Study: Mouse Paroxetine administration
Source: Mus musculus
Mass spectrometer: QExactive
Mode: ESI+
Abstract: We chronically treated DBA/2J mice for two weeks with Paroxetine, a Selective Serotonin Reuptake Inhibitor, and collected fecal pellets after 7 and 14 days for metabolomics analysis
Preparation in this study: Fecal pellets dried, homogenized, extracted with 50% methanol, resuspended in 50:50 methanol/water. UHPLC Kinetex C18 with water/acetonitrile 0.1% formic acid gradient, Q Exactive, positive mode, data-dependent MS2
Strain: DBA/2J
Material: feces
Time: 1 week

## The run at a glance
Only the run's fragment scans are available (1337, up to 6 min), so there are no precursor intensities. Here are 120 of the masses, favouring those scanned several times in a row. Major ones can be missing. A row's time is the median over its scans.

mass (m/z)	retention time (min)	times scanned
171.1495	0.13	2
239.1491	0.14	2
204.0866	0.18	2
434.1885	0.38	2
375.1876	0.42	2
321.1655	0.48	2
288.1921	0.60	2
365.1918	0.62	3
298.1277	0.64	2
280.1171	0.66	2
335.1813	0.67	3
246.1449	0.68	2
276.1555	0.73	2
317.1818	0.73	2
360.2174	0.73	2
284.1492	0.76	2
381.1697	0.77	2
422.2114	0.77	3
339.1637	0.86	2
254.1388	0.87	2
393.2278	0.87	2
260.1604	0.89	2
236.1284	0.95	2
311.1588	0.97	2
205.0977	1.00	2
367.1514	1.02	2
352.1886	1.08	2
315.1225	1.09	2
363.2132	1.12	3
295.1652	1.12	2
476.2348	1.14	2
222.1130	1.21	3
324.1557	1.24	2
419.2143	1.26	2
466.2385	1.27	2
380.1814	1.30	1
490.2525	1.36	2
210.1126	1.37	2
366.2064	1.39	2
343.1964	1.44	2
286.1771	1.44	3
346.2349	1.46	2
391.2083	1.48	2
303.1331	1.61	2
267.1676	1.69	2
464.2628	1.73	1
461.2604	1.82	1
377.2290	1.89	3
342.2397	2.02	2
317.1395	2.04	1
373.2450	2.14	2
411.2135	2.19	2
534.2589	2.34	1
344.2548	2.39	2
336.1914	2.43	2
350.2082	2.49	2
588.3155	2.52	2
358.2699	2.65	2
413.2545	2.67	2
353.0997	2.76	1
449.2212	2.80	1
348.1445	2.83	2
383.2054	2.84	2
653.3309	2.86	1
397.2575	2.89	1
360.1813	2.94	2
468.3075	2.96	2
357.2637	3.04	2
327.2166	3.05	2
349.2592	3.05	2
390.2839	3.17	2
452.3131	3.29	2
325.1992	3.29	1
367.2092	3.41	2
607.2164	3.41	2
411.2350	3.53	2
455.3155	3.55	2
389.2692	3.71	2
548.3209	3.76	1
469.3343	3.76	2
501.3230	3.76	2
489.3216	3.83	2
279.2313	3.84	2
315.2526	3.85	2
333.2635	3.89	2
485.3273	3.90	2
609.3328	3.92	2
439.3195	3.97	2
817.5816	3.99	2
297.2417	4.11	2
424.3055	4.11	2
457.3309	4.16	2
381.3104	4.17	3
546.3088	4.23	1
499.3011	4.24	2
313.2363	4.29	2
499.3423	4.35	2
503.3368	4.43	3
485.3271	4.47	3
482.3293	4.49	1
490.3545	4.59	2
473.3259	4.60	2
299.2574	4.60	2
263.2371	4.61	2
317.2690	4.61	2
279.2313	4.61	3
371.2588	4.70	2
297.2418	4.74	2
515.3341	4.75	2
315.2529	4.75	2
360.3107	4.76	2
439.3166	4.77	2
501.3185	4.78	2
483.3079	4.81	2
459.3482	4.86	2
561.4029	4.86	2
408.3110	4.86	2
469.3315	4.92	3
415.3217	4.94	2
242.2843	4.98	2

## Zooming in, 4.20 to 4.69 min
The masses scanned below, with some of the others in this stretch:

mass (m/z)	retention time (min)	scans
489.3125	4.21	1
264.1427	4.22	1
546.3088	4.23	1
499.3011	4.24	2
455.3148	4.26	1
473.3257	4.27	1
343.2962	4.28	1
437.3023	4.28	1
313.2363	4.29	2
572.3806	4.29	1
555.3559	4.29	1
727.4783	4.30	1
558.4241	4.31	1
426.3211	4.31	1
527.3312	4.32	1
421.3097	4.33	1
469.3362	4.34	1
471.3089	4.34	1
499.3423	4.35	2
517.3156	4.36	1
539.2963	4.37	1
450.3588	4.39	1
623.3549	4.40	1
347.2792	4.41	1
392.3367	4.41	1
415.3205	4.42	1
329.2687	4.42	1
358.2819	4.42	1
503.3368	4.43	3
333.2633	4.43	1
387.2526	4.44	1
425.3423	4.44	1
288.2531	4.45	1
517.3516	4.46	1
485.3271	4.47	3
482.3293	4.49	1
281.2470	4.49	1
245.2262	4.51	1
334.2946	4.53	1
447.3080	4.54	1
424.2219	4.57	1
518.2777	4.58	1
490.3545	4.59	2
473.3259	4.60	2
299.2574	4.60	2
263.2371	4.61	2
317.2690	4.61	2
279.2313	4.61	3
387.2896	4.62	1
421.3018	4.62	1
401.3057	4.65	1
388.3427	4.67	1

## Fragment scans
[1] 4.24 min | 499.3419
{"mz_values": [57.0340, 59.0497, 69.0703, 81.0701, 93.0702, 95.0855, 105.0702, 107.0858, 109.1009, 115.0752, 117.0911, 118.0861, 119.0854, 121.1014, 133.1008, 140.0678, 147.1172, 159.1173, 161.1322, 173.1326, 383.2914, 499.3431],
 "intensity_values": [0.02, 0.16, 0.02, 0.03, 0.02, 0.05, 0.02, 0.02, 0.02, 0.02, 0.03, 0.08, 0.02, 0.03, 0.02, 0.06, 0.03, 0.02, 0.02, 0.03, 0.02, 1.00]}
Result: Best ion formula, uncertain: C31H47O5+. A better scan would help confirm this.
Peaks:
  57.0340 = C3H5O+
  59.0497 = C3H7O+
  69.0703 = C5H9+
  81.0701 = C6H9+
  93.0702 = C7H9+
  95.0855 = C7H11+
  105.0702 = C8H9+
  107.0858 = C8H11+
  109.1009 = C8H13+
  115.0752 = C6H11O2+
  117.0911 = C6H13O2+
  119.0854 = C9H11+
  121.1014 = C9H13+
  133.1008 = C10H13+
  147.1172 = C11H15+
  159.1173 = C12H15+
  161.1322 = C12H17+
  173.1326 = C13H17+
  499.3431 = C31H47O5+ precursor

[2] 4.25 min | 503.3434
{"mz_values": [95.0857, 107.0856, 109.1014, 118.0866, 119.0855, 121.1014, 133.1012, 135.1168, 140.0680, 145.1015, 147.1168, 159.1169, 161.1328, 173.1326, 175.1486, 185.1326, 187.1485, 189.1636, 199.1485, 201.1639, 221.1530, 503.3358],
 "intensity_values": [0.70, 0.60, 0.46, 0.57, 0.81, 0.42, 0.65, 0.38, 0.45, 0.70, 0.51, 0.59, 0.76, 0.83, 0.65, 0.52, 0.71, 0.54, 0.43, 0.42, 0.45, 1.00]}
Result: Small ions: 173.1326 C13H17+, 161.1328 C12H17+, 159.1169 C12H15+, 147.1168 C11H15+, 145.1015 C11H13+, 135.1168 C10H15+, 133.1012 C10H13+, 121.1014 C9H13+, 119.0855 C9H11+, 118.0866 C5H12NO2+, 109.1014 C8H13+, 107.0856 C8H11+, 95.0857 C7H11+.

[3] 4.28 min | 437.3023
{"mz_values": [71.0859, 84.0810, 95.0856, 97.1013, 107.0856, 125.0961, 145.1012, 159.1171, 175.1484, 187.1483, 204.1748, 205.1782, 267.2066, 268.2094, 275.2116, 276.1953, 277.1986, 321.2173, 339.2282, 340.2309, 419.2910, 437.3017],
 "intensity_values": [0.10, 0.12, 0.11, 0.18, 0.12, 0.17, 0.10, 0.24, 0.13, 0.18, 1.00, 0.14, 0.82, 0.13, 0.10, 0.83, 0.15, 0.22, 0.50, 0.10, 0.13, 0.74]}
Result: Best ion formula, uncertain: C24H41N2O5+.
Peaks:
  71.0859 = C5H11+
  84.0810 = C5H10N+
  95.0856 = C7H11+
  97.1013 = C7H13+
  107.0856 = C8H11+
  125.0961 = C8H13O+
  145.1012 = C11H13+
  159.1171 = C12H15+
  175.1484 = C13H19+
  187.1483 = C14H19+
  204.1748 = C14H22N+
  267.2066 = C15H27N2O2+ (loss of C9H14O3)
  275.2116 = C17H27N2O+ (loss of C7H14O4)
  276.1953 = C17H26NO2+ (loss of C7H15NO3)
  321.2173 = C18H29N2O3+ (loss of C6H12O2)
  339.2282 = C18H31N2O4+ (loss of C6H10O)
  419.2910 = C24H39N2O4+ (loss of H2O)
  437.3017 = C24H41N2O5+ precursor

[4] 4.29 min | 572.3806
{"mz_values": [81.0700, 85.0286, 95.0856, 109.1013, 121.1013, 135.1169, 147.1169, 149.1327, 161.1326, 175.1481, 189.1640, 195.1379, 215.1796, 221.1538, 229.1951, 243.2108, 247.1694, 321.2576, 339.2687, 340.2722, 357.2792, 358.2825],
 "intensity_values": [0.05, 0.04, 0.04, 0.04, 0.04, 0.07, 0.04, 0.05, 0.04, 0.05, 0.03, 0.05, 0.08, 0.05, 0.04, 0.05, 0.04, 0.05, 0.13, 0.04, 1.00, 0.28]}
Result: The ion is C30H54NO9+. Some main peaks are unassigned, so the spectrum may be mixed.

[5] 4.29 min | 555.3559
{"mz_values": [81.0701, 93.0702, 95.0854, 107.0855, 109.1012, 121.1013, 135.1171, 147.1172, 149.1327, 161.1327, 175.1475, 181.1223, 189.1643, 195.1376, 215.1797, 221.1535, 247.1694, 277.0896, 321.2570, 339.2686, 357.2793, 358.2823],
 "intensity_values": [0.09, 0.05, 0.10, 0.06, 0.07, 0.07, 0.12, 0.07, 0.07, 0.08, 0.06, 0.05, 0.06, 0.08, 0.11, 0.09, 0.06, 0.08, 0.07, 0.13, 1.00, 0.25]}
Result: C30H51O9+; most likely C30H50O9 as [M+H]+. No structure assigned. Class: Steroids and steroid derivatives.
Ranked candidates for C30H50O9 [M+H]+:
  CC(CCC(=O)O)C1CCC2C3CC(OC4OC(CO)C(O)C(O)C4O)C4CC(O)CCC4(C)C3CCC12C 15%
  CC(CCC(=O)O)C1CCC2C3CCC4CC(OC5OC(CO)C(O)C(O)C5O)CCC4(C)C3CC(O)C12C 9%
  chenodeoxycholic acid-3-O-glucoside, CC(CCC(=O)O)C1CCC2C3C(O)CC4CC(OC5OC(CO)C(O)C(O)C5O)CCC4(C)C3CCC12C 6%
  none of these 70%
Peaks:
  81.0701 = C6H9+
  93.0702 = C7H9+
  95.0854 = C7H11+
  107.0855 = C8H11+
  109.1012 = C8H13+
  121.1013 = C9H13+
  135.1171 = C10H15+
  147.1172 = C11H15+
  149.1327 = C11H17+
  161.1327 = C12H17+
  175.1475 = C13H19+
  181.1223 = C11H17O2+
  189.1643 = C14H21+
  195.1376 = C12H19O2+
  215.1797 = C16H23+
  221.1535 = C14H21O2+
  247.1694 = C16H23O2+
  357.2793 = C24H37O2+ (loss of C6H14O7)

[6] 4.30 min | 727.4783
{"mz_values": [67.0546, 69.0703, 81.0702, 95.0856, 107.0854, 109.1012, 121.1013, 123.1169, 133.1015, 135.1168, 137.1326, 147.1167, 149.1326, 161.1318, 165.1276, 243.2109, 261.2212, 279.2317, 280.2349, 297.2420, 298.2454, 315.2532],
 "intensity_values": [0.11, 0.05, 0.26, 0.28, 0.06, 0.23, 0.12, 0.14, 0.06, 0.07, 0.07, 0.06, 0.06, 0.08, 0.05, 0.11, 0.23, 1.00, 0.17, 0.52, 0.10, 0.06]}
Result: Candidate ion formulas, none certain: C43H67O9+, score 0.16. Small ions: 149.1326 C11H17+, 147.1167 C11H15+, 137.1326 C10H17+, 135.1168 C10H15+, 133.1015 C10H13+, 123.1169 C9H15+, 121.1013 C9H13+, 109.1012 C8H13+, 107.0854 C8H11+, 95.0856 C7H11+, 81.0702 C6H9+, 69.0703 C5H9+, 67.0546 C5H7+.

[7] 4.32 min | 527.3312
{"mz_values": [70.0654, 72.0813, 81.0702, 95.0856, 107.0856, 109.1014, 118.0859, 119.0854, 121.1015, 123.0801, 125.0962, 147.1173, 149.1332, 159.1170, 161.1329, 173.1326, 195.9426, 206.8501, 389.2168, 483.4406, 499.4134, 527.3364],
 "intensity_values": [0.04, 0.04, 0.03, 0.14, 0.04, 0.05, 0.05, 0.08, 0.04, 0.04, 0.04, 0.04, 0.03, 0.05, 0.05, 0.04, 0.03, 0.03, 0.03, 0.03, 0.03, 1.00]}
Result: Candidate ion formulas, none certain: C27H47N2O8+, score 0.12. Small ions: 173.1326 C13H17+, 161.1329 C12H17+, 159.1170 C12H15+, 149.1332 C11H17+, 147.1173 C11H15+, 121.1015 C9H13+, 119.0854 C9H11+, 118.0859 C5H12NO2+, 109.1014 C8H13+, 107.0856 C8H11+, 95.0856 C7H11+, 81.0702 C6H9+, 72.0813 C4H10N+, 70.0654 C4H8N+.

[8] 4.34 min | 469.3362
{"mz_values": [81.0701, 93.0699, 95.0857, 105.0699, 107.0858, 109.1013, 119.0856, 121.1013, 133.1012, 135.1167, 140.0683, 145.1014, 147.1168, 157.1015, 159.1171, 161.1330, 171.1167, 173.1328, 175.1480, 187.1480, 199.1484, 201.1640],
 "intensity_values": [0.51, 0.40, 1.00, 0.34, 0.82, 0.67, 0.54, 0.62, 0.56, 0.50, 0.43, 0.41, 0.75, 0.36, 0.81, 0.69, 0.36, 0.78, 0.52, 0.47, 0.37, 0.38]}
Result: Candidate ion formulas, none certain: C23H49O9+, score 0.20; C27H49O4S+, score 0.09. Small ions: 173.1328 C13H17+, 161.1330 C12H17+, 159.1171 C12H15+, 157.1015 C12H13+, 147.1168 C11H15+, 145.1014 C11H13+, 135.1167 C10H15+, 133.1012 C10H13+, 121.1013 C9H13+, 119.0856 C9H11+, 109.1013 C8H13+, 107.0858 C8H11+, 105.0699 C8H9+, 95.0857 C7H11+, 93.0699 C7H9+, 81.0701 C6H9+.

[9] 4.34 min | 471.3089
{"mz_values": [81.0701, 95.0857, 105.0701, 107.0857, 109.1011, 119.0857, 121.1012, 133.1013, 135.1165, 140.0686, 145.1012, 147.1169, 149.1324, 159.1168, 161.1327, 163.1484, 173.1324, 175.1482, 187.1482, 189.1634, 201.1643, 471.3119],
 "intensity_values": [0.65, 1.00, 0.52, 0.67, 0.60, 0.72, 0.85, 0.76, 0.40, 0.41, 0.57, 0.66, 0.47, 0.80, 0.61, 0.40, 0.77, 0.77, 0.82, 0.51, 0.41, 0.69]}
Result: The ion is C29H43O5+. A better scan would help confirm this.
Peaks:
  81.0701 = C6H9+
  95.0857 = C7H11+
  105.0701 = C8H9+
  107.0857 = C8H11+
  109.1011 = C8H13+
  119.0857 = C9H11+
  121.1012 = C9H13+
  133.1013 = C10H13+
  135.1165 = C10H15+
  145.1012 = C11H13+
  147.1169 = C11H15+
  149.1324 = C11H17+
  159.1168 = C12H15+
  161.1327 = C12H17+
  163.1484 = C12H19+
  173.1324 = C13H17+
  175.1482 = C13H19+
  187.1482 = C14H19+
  189.1634 = C14H21+
  201.1643 = C15H21+
  471.3119 = C29H43O5+ precursor

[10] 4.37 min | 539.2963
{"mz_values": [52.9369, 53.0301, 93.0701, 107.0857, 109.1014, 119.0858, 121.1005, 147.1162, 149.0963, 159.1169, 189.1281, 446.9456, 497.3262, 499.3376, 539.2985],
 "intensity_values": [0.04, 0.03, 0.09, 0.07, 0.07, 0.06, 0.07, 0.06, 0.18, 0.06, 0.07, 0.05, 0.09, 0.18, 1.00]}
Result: Best ion formula, uncertain: C30H44NaO7+. This ion alone may not settle the call.
Peaks:
  93.0701 = C7H9+
  107.0857 = C8H11+
  109.1014 = C8H13+
  119.0858 = C9H11+
  121.1005 = C9H13+
  147.1162 = C11H15+
  149.0963 = C10H13O+
  159.1169 = C12H15+
  189.1281 = C13H17O+
  539.2985 = C30H44NaO7+ precursor

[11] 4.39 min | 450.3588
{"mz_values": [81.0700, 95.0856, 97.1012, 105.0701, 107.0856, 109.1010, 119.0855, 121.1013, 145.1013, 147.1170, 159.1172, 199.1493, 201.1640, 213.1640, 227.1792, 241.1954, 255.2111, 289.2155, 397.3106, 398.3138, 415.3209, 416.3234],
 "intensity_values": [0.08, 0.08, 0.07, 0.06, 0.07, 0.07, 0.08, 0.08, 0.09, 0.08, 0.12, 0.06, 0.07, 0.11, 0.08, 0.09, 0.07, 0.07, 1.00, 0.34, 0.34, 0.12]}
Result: C27H48NO4+; most likely C27H44O4 as [M+NH4]+. No structure assigned. Class: Steroids and steroid derivatives.
Ranked candidates for C27H44O4 [M+NH4]+:
  3beta,7alpha-Dihydroxy-5-cholestenoate, CC(CCCC(C)C1CCC2C3C(O)C=C4CC(O)CCC4(C)C3CCC12C)C(=O)O 17%
  CC(CCCC(C)C1CCC2C3=CCC4CC(O)CCC4(C)C3CC(O)C21C)C(=O)O (in silico) 3%
  none of these 80%
Peaks:
  81.0700 = C6H9+
  95.0856 = C7H11+
  97.1012 = C7H13+
  105.0701 = C8H9+
  107.0856 = C8H11+
  109.1010 = C8H13+
  119.0855 = C9H11+
  121.1013 = C9H13+
  145.1013 = C11H13+
  147.1170 = C11H15+
  159.1172 = C12H15+
  199.1493 = C15H19+
  201.1640 = C15H21+
  213.1640 = C16H21+
  227.1792 = C17H23+
  241.1954 = C18H25+
  289.2155 = C19H29O2+ (loss of C8H19NO2)
  397.3106 = C27H41O2+ (loss of 2 H2O + NH3)
  415.3209 = C27H43O3+ (loss of H2O + NH3)

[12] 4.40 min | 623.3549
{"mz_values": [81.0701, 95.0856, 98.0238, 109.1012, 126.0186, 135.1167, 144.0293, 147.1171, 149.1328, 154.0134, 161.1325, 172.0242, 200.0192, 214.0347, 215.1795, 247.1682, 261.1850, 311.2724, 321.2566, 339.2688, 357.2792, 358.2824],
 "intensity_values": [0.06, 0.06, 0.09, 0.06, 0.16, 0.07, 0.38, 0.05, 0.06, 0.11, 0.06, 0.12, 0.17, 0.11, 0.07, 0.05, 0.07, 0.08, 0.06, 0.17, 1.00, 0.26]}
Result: Small ions: 161.1325 C12H17+, 154.0134 C6H4NO4+, 149.1328 C11H17+, 147.1171 C11H15+, 135.1167 C10H15+, 126.0186 C5H4NO3+, 109.1012 C8H13+, 98.0238 C4H4NO2+, 95.0856 C7H11+, 81.0701 C6H9+.

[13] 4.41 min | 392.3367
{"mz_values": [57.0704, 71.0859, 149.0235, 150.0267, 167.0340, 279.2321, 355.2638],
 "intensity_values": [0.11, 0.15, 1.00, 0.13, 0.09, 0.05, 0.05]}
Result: Small ions: 71.0859 C5H11+, 57.0704 C4H9+.

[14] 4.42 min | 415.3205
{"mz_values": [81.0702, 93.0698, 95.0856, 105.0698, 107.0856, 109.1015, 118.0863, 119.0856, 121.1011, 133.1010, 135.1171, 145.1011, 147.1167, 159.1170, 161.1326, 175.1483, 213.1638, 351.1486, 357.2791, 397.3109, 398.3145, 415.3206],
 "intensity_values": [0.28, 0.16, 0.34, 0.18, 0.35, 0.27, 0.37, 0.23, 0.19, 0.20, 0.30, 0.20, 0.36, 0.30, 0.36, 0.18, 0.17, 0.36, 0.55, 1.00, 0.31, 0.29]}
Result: Comes out with scan 11, and together they fit one molecule, C27H44O4, as [M+NH4]+ there and [M+H-H2O]+ here. Going by this scan only: [M+H-2H2O]+ of C27H46O5; a weak lead is trihydroxycholestanoic acid, CC(CCCC(C)C1CCC2C3C(O)CC4CC(O)CCC4(C)C3CC(O)C12C)C(=O)O or something close to it. Class: Steroids and steroid derivatives.
Peaks:
  81.0702 = C6H9+
  93.0698 = C7H9+
  95.0856 = C7H11+
  105.0698 = C8H9+
  107.0856 = C8H11+
  109.1015 = C8H13+
  119.0856 = C9H11+
  121.1011 = C9H13+
  133.1010 = C10H13+
  135.1171 = C10H15+
  145.1011 = C11H13+
  147.1167 = C11H15+
  159.1170 = C12H15+
  161.1326 = C12H17+
  175.1483 = C13H19+
  213.1638 = C16H21+
  357.2791 = C24H37O2+ (loss of C3H6O)
  397.3109 = C27H41O2+ (loss of H2O)
  415.3206 = C27H43O3+ precursor

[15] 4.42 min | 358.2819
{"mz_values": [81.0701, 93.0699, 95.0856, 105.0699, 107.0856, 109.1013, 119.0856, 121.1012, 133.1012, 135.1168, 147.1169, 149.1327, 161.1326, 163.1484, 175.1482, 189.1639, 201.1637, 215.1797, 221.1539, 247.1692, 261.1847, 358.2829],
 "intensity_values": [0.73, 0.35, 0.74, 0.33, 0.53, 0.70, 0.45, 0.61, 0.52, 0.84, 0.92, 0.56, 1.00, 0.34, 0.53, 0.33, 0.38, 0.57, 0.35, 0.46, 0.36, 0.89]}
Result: Small ions: 163.1484 C12H19+, 161.1326 C12H17+, 149.1327 C11H17+, 147.1169 C11H15+, 135.1168 C10H15+, 133.1012 C10H13+, 121.1012 C9H13+, 119.0856 C9H11+, 109.1013 C8H13+, 107.0856 C8H11+, 105.0699 C8H9+, 95.0856 C7H11+, 93.0699 C7H9+, 81.0701 C6H9+.

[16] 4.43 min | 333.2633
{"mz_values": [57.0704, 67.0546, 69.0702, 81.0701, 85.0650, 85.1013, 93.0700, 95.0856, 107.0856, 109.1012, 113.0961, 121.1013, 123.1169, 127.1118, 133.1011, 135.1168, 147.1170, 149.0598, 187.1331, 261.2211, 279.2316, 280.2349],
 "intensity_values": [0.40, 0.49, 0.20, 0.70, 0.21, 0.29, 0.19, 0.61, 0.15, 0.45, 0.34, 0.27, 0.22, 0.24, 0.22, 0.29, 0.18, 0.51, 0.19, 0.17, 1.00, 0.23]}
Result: C18H37O5+; most likely C18H36O5 as [M+H]+. No structure assigned. Class: Fatty Acyls.
Ranked candidates for C18H36O5 [M+H]+:
  9,11,12-trihydroxyoctadecanoic acid, CCCCCCC(O)C(O)CC(O)CCCCCCCC(=O)O 9%
  10,11,12-trihydroxyoctadecanoic acid, CCCCCCC(O)C(O)C(O)CCCCCCCCC(=O)O 6%
  9,10,12-trihydroxyoctadecanoic acid, CCCCCCC(O)CC(O)C(O)CCCCCCCC(=O)O 5%
  none of these 80%
Peaks:
  57.0704 = C4H9+
  67.0546 = C5H7+
  69.0702 = C5H9+
  81.0701 = C6H9+
  85.0650 = C5H9O+
  85.1013 = C6H13+
  93.0700 = C7H9+
  95.0856 = C7H11+
  107.0856 = C8H11+
  109.1012 = C8H13+
  113.0961 = C7H13O+
  121.1013 = C9H13+
  123.1169 = C9H15+
  127.1118 = C8H15O+
  133.1011 = C10H13+
  135.1168 = C10H15+
  147.1170 = C11H15+
  187.1331 = C10H19O3+ (loss of C8H18O2)
  261.2211 = C18H29O+
  279.2316 = C18H31O2+ (loss of 3 H2O)

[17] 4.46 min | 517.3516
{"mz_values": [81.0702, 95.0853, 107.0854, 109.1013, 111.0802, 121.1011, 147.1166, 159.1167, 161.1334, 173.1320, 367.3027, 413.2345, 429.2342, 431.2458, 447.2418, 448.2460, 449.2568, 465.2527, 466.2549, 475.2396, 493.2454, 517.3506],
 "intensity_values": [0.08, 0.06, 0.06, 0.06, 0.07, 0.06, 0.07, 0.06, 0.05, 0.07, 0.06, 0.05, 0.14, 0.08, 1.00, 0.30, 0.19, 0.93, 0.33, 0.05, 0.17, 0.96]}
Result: Best ion formula, uncertain: C31H49O6+. A better scan would help confirm this. Some main peaks are unassigned, so the spectrum may be mixed.

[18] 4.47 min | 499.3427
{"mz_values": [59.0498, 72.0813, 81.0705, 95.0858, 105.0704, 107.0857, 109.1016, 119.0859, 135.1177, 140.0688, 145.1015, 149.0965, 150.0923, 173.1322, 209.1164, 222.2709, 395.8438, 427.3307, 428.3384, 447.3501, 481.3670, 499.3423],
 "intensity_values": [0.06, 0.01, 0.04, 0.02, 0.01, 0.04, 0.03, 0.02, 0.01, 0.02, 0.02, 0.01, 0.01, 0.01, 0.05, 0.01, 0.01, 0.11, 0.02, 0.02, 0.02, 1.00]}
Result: Best ion formula, uncertain: C31H47O5+. A better scan would help confirm this.
Peaks:
  59.0498 = C3H7O+
  81.0705 = C6H9+
  95.0858 = C7H11+
  105.0704 = C8H9+
  107.0857 = C8H11+
  109.1016 = C8H13+
  119.0859 = C9H11+
  135.1177 = C10H15+
  145.1015 = C11H13+
  149.0965 = C10H13O+
  173.1322 = C13H17+
  209.1164 = C12H17O3+
  499.3423 = C31H47O5+ precursor

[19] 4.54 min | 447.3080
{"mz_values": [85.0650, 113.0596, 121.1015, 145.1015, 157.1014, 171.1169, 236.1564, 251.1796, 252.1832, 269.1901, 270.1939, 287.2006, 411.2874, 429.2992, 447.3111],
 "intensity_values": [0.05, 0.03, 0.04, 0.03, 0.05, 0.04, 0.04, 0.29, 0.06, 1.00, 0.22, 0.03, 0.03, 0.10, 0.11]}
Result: C27H43O5+; most likely C27H42O5 as [M+H]+. No structure assigned. Class: Steroids and steroid derivatives.
Peaks:
  85.0650 = C5H9O+
  157.1014 = C12H13+
  269.1901 = C19H25O+ (loss of C8H18O4)
  429.2992 = C27H41O4+ (loss of H2O)
  447.3111 = C27H43O5+ precursor

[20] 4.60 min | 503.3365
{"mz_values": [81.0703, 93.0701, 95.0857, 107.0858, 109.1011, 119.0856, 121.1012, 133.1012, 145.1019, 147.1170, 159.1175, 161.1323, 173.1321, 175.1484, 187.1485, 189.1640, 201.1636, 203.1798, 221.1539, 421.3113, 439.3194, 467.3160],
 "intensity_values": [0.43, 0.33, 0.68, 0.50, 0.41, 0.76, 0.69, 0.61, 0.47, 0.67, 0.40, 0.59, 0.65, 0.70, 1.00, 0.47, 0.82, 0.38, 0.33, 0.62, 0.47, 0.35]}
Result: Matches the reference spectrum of ilexgeninA. Formula C30H46O6, ion [M+H]+, structure CC1CCC2(C(=O)O)CCC3(C)C(=CCC4C5(C)CCC(O)C(C)(C(=O)O)C5CCC43C)C2C1(C)O. Class: Lipids and lipid-like molecules / Prenol lipids.
Peaks:
  81.0703 = C6H9+
  93.0701 = C7H9+
  95.0857 = C7H11+
  107.0858 = C8H11+
  109.1011 = C8H13+
  119.0856 = C9H11+
  121.1012 = C9H13+
  133.1012 = C10H13+
  145.1019 = C11H13+
  147.1170 = C11H15+
  159.1175 = C12H15+
  161.1323 = C12H17+
  173.1321 = C13H17+
  175.1484 = C13H19+
  187.1485 = C14H19+
  189.1640 = C14H21+
  201.1636 = C15H21+
  221.1539 = C14H21O2+
  421.3113 = C29H41O2+
  439.3194 = C29H43O3+ (loss of CH2O2 + H2O)
  467.3160 = C30H43O4+ (loss of 2 H2O)

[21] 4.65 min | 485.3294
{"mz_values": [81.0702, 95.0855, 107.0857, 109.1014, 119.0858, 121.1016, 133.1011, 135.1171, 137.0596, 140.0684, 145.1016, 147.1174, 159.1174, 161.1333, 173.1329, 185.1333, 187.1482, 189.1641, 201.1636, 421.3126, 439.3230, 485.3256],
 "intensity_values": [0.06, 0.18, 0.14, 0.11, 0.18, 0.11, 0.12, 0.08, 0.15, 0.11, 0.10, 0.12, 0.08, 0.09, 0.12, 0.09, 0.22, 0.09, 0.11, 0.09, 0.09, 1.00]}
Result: Appears at about the same time as scan 20, and the two masses fit one molecule, C30H46O6, as [M+H]+ there and [M+H-H2O]+ here. That would make the ion C30H45O5+.
Peaks:
  81.0702 = C6H9+
  95.0855 = C7H11+
  107.0857 = C8H11+
  109.1014 = C8H13+
  119.0858 = C9H11+
  121.1016 = C9H13+
  133.1011 = C10H13+
  135.1171 = C10H15+
  137.0596 = C8H9O2+
  145.1016 = C11H13+
  147.1174 = C11H15+
  159.1174 = C12H15+
  161.1333 = C12H17+
  173.1329 = C13H17+
  185.1333 = C14H17+
  187.1482 = C14H19+
  189.1641 = C14H21+
  201.1636 = C15H21+
  421.3126 = C29H41O2+ (loss of CH2O2 + H2O)
  439.3230 = C29H43O3+ (loss of CH2O2)
  485.3256 = C30H45O5+ precursor

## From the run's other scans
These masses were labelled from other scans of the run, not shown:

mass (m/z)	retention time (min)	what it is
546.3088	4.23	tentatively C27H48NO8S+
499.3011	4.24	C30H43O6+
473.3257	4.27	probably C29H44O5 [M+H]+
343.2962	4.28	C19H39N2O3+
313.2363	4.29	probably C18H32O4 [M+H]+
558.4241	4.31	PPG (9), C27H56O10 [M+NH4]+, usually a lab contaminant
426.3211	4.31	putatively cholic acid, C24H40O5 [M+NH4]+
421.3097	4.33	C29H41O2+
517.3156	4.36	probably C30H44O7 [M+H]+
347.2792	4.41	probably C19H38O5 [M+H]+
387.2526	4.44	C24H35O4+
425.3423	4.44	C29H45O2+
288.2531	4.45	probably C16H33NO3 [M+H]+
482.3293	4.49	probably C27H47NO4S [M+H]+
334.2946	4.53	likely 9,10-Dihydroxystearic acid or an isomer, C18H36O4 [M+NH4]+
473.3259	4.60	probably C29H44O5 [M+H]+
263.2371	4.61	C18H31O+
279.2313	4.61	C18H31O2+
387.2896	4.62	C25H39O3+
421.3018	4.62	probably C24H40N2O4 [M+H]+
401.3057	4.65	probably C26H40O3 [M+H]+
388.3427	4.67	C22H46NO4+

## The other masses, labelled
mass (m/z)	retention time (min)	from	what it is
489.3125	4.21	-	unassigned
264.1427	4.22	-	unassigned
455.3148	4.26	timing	probably [M+H-H2O]+ of the molecule that gives 473.3257 (C29H44O5)
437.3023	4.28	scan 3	tentatively C24H41N2O5+
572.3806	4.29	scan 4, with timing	probably [M+NH4]+ of the molecule that gives 555.3559 (C30H50O9)
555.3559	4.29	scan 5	probably C30H50O9 [M+H]+
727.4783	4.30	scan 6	unassigned
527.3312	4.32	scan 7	unassigned
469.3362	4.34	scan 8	unassigned
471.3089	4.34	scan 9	probably C29H43O5+
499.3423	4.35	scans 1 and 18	tentatively C31H47O5+
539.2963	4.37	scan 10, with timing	probably [M+Na]+ of the molecule that gives 517.3156 (C30H44O7)
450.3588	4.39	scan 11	probably C27H44O4 [M+NH4]+
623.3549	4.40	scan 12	unassigned
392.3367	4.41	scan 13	unassigned
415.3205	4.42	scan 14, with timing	tentatively trihydroxycholestanoic acid or an isomer, C27H46O5 [M+H-2H2O]+, though it may just be [M+H-H2O]+ of the molecule that gives 450.3588 (C27H44O4)
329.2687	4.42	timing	probably [M+H-H2O]+ of the molecule that gives 347.2792 (C19H38O5)
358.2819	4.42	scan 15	unassigned
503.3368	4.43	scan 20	putatively ilexgeninA, C30H46O6 [M+H]+
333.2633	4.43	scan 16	probably C18H36O5 [M+H]+
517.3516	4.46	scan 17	tentatively C31H49O6+ (the spectrum may be mixed)
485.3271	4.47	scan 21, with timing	probably [M+H-H2O]+ of the molecule that gives 503.3368 (putatively ilexgeninA)
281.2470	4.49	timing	probably [M+H-2H2O]+ of the molecule that gives 334.2946 (likely 9,10-Dihydroxystearic acid or an isomer)
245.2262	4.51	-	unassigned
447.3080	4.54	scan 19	probably C27H42O5 [M+H]+
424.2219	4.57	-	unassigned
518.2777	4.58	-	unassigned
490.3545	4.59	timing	probably [M+NH4]+ of the molecule that gives 473.3259 (C29H44O5)
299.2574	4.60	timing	probably [M+H-H2O]+ of the molecule that gives 334.2946 (likely 9,10-Dihydroxystearic acid or an isomer)
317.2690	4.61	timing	probably [M+H]+ of the molecule that gives 334.2946 (likely 9,10-Dihydroxystearic acid or an isomer)

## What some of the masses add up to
- At 4.27 min, 2 masses probably come from one molecule, C29H44O5: 473.3257 [M+H]+ and 455.3148 [M+H-H2O]+.
- At 4.29 min, 2 masses probably come from one molecule, C30H50O9: 555.3559 [M+H]+ and 572.3806 [M+NH4]+.
- At 4.36 min, 2 masses probably come from one molecule, C30H44O7: 517.3156 [M+H]+ and 539.2963 [M+Na]+.
- At 4.41 min, 2 masses probably come from one molecule, C19H38O5: 347.2792 [M+H]+ and 329.2687 [M+H-H2O]+.
- At 4.43 min, 2 masses probably come from one molecule, putatively ilexgeninA (C30H46O6): 503.3368 [M+H]+ and 485.3271 [M+H-H2O]+.
- At 4.53 min, 4 masses probably come from one molecule, likely 9,10-Dihydroxystearic acid or an isomer (C18H36O4): 334.2946 [M+NH4]+, 317.2690 [M+H]+, 299.2574 [M+H-H2O]+ and 281.2470 [M+H-2H2O]+.
- At 4.60 min, 2 masses probably come from one molecule, C29H44O5: 473.3259 [M+H]+ and 490.3545 [M+NH4]+.